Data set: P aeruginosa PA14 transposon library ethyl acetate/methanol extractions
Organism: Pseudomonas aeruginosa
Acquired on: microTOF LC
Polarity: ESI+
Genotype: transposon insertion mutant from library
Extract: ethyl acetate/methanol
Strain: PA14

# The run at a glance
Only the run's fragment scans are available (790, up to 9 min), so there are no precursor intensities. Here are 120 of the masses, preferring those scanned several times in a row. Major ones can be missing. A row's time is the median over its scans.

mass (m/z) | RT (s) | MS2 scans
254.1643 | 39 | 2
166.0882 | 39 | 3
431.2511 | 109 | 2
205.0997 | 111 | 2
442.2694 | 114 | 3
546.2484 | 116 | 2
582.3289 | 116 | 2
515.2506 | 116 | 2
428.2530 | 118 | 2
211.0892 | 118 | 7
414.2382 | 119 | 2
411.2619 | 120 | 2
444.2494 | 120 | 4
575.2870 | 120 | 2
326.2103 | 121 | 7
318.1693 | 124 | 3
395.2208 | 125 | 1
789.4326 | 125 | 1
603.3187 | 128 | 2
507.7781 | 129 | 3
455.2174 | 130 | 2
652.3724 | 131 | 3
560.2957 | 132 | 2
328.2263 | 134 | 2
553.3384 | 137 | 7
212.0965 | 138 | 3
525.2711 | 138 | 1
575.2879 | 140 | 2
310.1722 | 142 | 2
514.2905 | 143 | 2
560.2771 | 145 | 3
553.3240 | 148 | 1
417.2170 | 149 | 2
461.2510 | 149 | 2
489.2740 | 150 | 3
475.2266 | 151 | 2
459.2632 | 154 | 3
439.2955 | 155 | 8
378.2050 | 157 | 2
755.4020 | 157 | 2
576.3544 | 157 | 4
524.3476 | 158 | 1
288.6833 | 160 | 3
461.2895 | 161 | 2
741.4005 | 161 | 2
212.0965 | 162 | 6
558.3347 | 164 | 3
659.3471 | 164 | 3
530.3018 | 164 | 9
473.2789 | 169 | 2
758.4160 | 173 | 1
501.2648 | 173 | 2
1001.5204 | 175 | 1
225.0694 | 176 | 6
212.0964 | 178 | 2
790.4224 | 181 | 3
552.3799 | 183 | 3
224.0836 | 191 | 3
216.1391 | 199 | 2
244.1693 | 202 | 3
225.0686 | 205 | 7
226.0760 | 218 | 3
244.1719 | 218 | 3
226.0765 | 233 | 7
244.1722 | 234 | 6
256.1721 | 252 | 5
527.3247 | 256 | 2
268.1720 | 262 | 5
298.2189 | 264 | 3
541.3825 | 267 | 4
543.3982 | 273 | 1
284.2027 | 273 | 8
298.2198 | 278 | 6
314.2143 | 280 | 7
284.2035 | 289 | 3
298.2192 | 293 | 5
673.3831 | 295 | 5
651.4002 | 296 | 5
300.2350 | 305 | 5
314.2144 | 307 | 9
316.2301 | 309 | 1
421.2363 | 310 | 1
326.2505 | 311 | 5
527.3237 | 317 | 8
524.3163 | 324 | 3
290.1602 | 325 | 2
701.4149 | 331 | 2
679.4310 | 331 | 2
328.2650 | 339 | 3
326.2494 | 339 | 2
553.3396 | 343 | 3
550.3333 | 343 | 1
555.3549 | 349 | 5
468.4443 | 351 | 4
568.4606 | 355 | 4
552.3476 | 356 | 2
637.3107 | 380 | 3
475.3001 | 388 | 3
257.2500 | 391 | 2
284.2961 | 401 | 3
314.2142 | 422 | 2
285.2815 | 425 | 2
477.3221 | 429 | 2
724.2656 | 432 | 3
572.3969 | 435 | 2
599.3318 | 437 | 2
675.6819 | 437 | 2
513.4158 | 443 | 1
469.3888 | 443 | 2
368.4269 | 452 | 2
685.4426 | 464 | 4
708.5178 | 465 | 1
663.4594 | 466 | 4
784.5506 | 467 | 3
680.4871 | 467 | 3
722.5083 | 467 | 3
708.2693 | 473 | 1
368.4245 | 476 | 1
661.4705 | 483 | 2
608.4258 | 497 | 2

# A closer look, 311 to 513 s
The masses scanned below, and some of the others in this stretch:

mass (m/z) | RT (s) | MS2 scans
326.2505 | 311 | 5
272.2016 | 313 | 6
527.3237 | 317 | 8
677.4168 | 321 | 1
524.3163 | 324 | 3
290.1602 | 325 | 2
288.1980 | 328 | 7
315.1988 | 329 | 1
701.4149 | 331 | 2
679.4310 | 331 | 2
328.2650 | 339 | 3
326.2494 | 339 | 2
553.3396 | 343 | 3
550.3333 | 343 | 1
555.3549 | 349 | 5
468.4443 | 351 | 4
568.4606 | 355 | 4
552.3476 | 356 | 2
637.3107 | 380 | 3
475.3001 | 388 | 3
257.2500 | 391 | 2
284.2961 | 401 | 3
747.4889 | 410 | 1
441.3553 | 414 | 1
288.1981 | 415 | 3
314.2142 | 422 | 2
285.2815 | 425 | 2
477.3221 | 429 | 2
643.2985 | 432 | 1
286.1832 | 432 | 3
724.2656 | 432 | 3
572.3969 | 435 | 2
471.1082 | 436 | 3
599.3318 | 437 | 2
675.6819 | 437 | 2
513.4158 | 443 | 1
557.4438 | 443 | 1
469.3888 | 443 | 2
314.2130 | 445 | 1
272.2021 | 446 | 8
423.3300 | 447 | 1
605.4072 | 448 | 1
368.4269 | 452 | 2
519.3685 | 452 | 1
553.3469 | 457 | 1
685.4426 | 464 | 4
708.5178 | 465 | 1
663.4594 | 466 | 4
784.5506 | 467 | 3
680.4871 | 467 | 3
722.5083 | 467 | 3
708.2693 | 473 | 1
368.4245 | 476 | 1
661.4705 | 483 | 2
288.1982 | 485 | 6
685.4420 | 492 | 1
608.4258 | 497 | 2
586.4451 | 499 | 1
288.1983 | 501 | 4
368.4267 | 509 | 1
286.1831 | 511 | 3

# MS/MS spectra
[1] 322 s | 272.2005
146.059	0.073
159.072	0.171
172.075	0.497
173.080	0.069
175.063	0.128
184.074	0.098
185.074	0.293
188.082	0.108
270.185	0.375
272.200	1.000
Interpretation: Ion C18H26NO+, likely [M+H]+ of C18H25NO; structure open.

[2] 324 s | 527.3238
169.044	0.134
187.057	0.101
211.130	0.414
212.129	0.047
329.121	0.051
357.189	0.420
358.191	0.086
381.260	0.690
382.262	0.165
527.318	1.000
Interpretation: Losses from the precursor: C6H10O4 to 381.260. Peaks explained: 329.121 C13H22NaO8+, 211.130 C10H20NaO3+, 187.057 C6H12NaO5+. Likely Rha-C10-C10, CCCCCCCC(CC(=O)O)OC(=O)CC(CCCCCCC)OC1OC(C)C(O)C(O)C1O or a close isomer (C26H48O9, [M+Na]+). Estimated probability 0.78.

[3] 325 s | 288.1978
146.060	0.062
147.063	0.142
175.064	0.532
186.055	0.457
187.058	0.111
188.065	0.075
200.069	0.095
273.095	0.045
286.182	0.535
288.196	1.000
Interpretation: Reads as calcium adduct ion (CaC17H30N+). Estimated probability 0.56.

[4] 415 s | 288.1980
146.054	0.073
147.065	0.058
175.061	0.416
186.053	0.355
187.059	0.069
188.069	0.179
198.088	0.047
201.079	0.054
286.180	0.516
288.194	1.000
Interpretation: Reads as calcium adduct ion (CaC17H30N+). Estimated probability 0.56.

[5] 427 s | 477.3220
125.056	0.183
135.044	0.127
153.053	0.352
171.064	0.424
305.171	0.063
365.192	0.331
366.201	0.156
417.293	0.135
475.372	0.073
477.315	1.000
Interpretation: Ion C26H46NaO6+, likely [M+Na]+ of C26H46O6; structure open. Estimated probability 0.85.
Possible structures for C26H46O6 [M+Na]+ (probability): CCCCC(CC)COC(=O)C1CCC(OC(C)=O)CC1C(=O)OCC(CC)CCCC (in silico), p=6%; CCCCC(CC)COC(=O)C1CC(OC(C)=O)CC(C(=O)OCC(CC)CCCC)C1 (in silico), p=4%; not listed, p=90%

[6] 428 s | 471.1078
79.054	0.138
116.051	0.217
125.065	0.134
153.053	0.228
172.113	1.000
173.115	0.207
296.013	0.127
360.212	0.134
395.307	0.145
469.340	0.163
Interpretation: The ion is C26H16N4NaO4+. Another ion of the same compound would help confirm this.

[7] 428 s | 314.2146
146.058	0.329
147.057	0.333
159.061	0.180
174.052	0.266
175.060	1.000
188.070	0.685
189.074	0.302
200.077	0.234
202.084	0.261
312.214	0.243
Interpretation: Ion formula probably C20H28NO2+. Some main peaks are unassigned, so the spectrum may be mixed.

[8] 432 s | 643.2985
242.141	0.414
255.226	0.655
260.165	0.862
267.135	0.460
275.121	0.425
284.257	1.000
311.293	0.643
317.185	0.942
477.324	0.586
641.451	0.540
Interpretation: Ion formula probably C33H50NaO7P2+. Another ion of the same compound would help confirm this. Estimated probability 0.61.

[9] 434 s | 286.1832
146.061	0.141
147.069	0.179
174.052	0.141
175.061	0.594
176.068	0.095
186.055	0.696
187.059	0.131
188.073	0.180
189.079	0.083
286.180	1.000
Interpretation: Reads as calcium adduct ion (CaC15H29NNa+). Estimated probability 0.79.

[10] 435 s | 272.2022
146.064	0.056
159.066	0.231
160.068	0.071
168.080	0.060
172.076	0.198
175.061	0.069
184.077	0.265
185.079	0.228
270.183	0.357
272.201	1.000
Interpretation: Ion formula probably C18H26NO+. A better scan would help confirm this.

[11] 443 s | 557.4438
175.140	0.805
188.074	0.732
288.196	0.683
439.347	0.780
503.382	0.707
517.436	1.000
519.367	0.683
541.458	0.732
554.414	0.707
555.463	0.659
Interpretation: Ion formula probably C30H62NaO7+. Another ion of the same compound would help confirm this.

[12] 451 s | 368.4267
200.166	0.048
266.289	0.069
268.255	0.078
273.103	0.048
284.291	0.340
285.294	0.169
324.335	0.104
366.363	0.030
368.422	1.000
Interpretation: Ion formula probably C25H54N+. A better scan would help confirm this.

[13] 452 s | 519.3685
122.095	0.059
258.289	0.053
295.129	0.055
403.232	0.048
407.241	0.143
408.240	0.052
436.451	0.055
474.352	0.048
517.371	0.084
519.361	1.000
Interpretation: Ion formula probably C29H52NaO6+. A better scan would help confirm this.

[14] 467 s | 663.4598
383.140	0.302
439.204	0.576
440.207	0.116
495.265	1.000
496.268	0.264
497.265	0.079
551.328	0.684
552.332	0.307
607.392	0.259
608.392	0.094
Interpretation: Losses from the precursor: C4H8 to 607.392. [M+H]+ of C42H63O4P, probably Tris(2,4-di-tert-butylphenyl)phosphate, CC(C)(C)c1ccc(OP(=O)(Oc2ccc(C(C)(C)C)cc2C(C)(C)C)Oc2ccc(C(C)(C)C)cc2C(C)(C)C)c(C(C)(C)C)c1. Estimated probability 0.84.
Possible structures for C42H63O4P [M+H]+ (probability): Tris(2,4-di-tert-butylphenyl)phosphate, CC(C)(C)c1ccc(OP(=O)(Oc2ccc(C(C)(C)C)cc2C(C)(C)C)Oc2ccc(C(C)(C)C)cc2C(C)(C)C)c(C(C)(C)C)c1, p=84%; not listed, p=16%

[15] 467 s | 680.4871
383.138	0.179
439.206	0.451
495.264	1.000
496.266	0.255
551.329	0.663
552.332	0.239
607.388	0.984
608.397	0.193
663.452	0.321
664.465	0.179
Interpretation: Elutes with scan 14, and together they fit one molecule, C42H63O4P, as [M+H]+ there and [M+NH4]+ here. Fragment formulas: 663.452 C42H64O4P+, 607.388 C38H56O4P+, 551.329 C34H48O4P+, 495.264 C30H40O4P+, 439.206 C26H32O4P+, 383.138 C22H24O4P+. [M+NH4]+ of C42H63O4P, probably Tris(2,4-di-tert-butylphenyl)phosphate, CC(C)(C)c1ccc(OP(=O)(Oc2ccc(C(C)(C)C)cc2C(C)(C)C)Oc2ccc(C(C)(C)C)cc2C(C)(C)C)c(C(C)(C)C)c1. Estimated probability 0.83.
Possible structures for C42H63O4P [M+NH4]+ (probability): Tris(2,4-di-tert-butylphenyl)phosphate, CC(C)(C)c1ccc(OP(=O)(Oc2ccc(C(C)(C)C)cc2C(C)(C)C)Oc2ccc(C(C)(C)C)cc2C(C)(C)C)c(C(C)(C)C)c1, p=83%; not listed, p=17%

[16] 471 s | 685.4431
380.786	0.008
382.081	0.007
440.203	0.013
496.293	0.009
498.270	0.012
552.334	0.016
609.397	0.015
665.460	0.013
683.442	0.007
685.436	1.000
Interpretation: Elutes with scan 14, and the two masses fit one molecule, C42H63O4P, as [M+H]+ there and [M+Na]+ here. So this ion is probably C42H63NaO4P+.

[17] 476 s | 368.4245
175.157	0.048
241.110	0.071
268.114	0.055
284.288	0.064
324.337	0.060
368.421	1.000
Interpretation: Ion formula probably C25H54N+.

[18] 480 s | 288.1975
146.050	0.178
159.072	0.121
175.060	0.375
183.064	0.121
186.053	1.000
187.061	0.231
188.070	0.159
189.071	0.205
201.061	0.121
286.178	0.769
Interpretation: Ion formula probably C18H26NO2+. A better scan would help confirm this.

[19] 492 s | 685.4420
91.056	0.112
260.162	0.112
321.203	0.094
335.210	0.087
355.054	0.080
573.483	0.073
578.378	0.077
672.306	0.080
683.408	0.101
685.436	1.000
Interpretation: Ion formula probably C42H63NaO4P+. Another ion of the same compound would help confirm this.

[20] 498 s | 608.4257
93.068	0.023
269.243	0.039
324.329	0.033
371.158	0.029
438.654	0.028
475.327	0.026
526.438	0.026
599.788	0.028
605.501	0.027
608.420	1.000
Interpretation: Ion formula probably C36H60NNaO3P+. Another ion of the same compound would help confirm this.

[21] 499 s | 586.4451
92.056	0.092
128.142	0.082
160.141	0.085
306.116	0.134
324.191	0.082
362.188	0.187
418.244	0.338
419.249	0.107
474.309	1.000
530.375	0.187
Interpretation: Ion formula probably C36H61NO3P+. A better scan would help confirm this. Estimated probability 0.76.

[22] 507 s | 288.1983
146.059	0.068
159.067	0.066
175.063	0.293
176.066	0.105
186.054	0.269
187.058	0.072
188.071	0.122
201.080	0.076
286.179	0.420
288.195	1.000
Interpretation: The ion is C18H26NO2+.

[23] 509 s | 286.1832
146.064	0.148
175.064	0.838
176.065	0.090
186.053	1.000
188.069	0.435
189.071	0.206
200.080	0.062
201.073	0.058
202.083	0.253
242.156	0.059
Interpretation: Reads as calcium adduct ion (CaC15H29NNa+). Estimated probability 0.79.

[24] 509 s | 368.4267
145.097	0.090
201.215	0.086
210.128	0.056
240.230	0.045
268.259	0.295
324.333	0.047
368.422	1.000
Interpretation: Ion formula probably C25H54N+. A better scan would help confirm this.

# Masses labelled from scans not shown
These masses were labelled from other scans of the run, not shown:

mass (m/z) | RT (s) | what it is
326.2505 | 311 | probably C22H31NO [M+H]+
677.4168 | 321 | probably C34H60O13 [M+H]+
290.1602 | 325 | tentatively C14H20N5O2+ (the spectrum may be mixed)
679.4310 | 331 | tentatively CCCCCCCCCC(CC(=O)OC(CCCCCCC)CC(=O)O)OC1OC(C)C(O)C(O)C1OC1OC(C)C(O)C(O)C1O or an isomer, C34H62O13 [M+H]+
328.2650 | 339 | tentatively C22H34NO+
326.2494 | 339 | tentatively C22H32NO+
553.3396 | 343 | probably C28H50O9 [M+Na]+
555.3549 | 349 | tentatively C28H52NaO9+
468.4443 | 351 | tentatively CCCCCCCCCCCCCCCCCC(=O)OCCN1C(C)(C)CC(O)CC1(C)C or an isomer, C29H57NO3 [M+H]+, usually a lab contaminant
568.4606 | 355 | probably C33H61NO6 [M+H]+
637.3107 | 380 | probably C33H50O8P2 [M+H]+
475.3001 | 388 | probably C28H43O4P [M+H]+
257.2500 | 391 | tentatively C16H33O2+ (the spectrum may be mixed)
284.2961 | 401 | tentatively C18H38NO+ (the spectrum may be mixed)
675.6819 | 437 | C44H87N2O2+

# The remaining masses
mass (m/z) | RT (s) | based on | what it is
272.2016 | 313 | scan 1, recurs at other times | probably C18H25NO [M+H]+ (perhaps background, or a peak's tail)
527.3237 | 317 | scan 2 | likely Rha-C10-C10 or an isomer, C26H48O9 [M+Na]+
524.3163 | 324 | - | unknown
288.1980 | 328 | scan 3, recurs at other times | probably a calcium adduct ion (perhaps background, or a peak's tail)
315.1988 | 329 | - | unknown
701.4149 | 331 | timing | probably [M+Na]+ of the molecule that gives 679.4310 (C34H62O13)
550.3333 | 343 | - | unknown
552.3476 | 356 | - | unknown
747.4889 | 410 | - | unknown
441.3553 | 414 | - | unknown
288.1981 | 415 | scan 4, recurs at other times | probably a calcium adduct ion (perhaps background, or a peak's tail)
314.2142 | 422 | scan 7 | tentatively C20H28NO2+ (the spectrum may be mixed)
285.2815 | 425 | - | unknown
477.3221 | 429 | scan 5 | probably C26H46O6 [M+Na]+
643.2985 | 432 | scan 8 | tentatively C33H50NaO7P2+
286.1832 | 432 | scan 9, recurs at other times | probably a calcium adduct ion (perhaps background, or a peak's tail)
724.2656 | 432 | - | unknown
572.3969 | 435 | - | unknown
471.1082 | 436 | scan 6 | probably C26H16N4NaO4+
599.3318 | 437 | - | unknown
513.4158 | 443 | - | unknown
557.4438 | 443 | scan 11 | tentatively C30H62NaO7+
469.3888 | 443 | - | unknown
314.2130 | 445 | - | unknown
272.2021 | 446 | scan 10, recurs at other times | tentatively C18H26NO+ (perhaps background, or a peak's tail)
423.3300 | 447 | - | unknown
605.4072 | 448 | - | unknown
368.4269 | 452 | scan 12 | tentatively C25H54N+
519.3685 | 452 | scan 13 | tentatively C29H52NaO6+
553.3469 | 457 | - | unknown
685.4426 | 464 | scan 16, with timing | probably [M+Na]+ of the molecule that gives 663.4594 (likely Tris(2,4-di-tert-butylphenyl)phosphate), usually a lab contaminant
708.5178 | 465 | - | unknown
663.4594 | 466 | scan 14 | likely Tris(2,4-di-tert-butylphenyl)phosphate, C42H63O4P [M+H]+, usually a lab contaminant
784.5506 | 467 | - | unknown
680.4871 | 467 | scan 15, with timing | probably [M+NH4]+ of the molecule that gives 663.4594 (likely Tris(2,4-di-tert-butylphenyl)phosphate), usually a lab contaminant
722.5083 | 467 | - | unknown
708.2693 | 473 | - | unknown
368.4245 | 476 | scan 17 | tentatively C25H54N+
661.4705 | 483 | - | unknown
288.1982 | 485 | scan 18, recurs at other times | tentatively C18H26NO2+ (perhaps background, or a peak's tail)
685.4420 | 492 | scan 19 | tentatively C42H63NaO4P+
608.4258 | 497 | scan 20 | tentatively C36H60NNaO3P+
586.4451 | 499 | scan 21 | tentatively C36H61NO3P+
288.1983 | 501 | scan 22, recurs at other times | probably C18H26NO2+ (perhaps background, or a peak's tail)
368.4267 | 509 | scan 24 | tentatively C25H54N+
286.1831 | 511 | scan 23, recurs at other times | probably a calcium adduct ion (perhaps background, or a peak's tail)

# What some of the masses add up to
- At 331 s, 2 masses probably come from one molecule, tentatively CCCCCCCCCC(CC(=O)OC(CCCCCCC)CC(=O)O)OC1OC(C)C(O)C(O)C1OC1OC(C)C(O)C(O)C1O or an isomer (C34H62O13): 679.4310 [M+H]+ and 701.4149 [M+Na]+.
- At 466 s, 3 masses probably come from one molecule, likely Tris(2,4-di-tert-butylphenyl)phosphate (C42H63O4P), usually a lab contaminant: 663.4594 [M+H]+, 685.4426 [M+Na]+ and 680.4871 [M+NH4]+.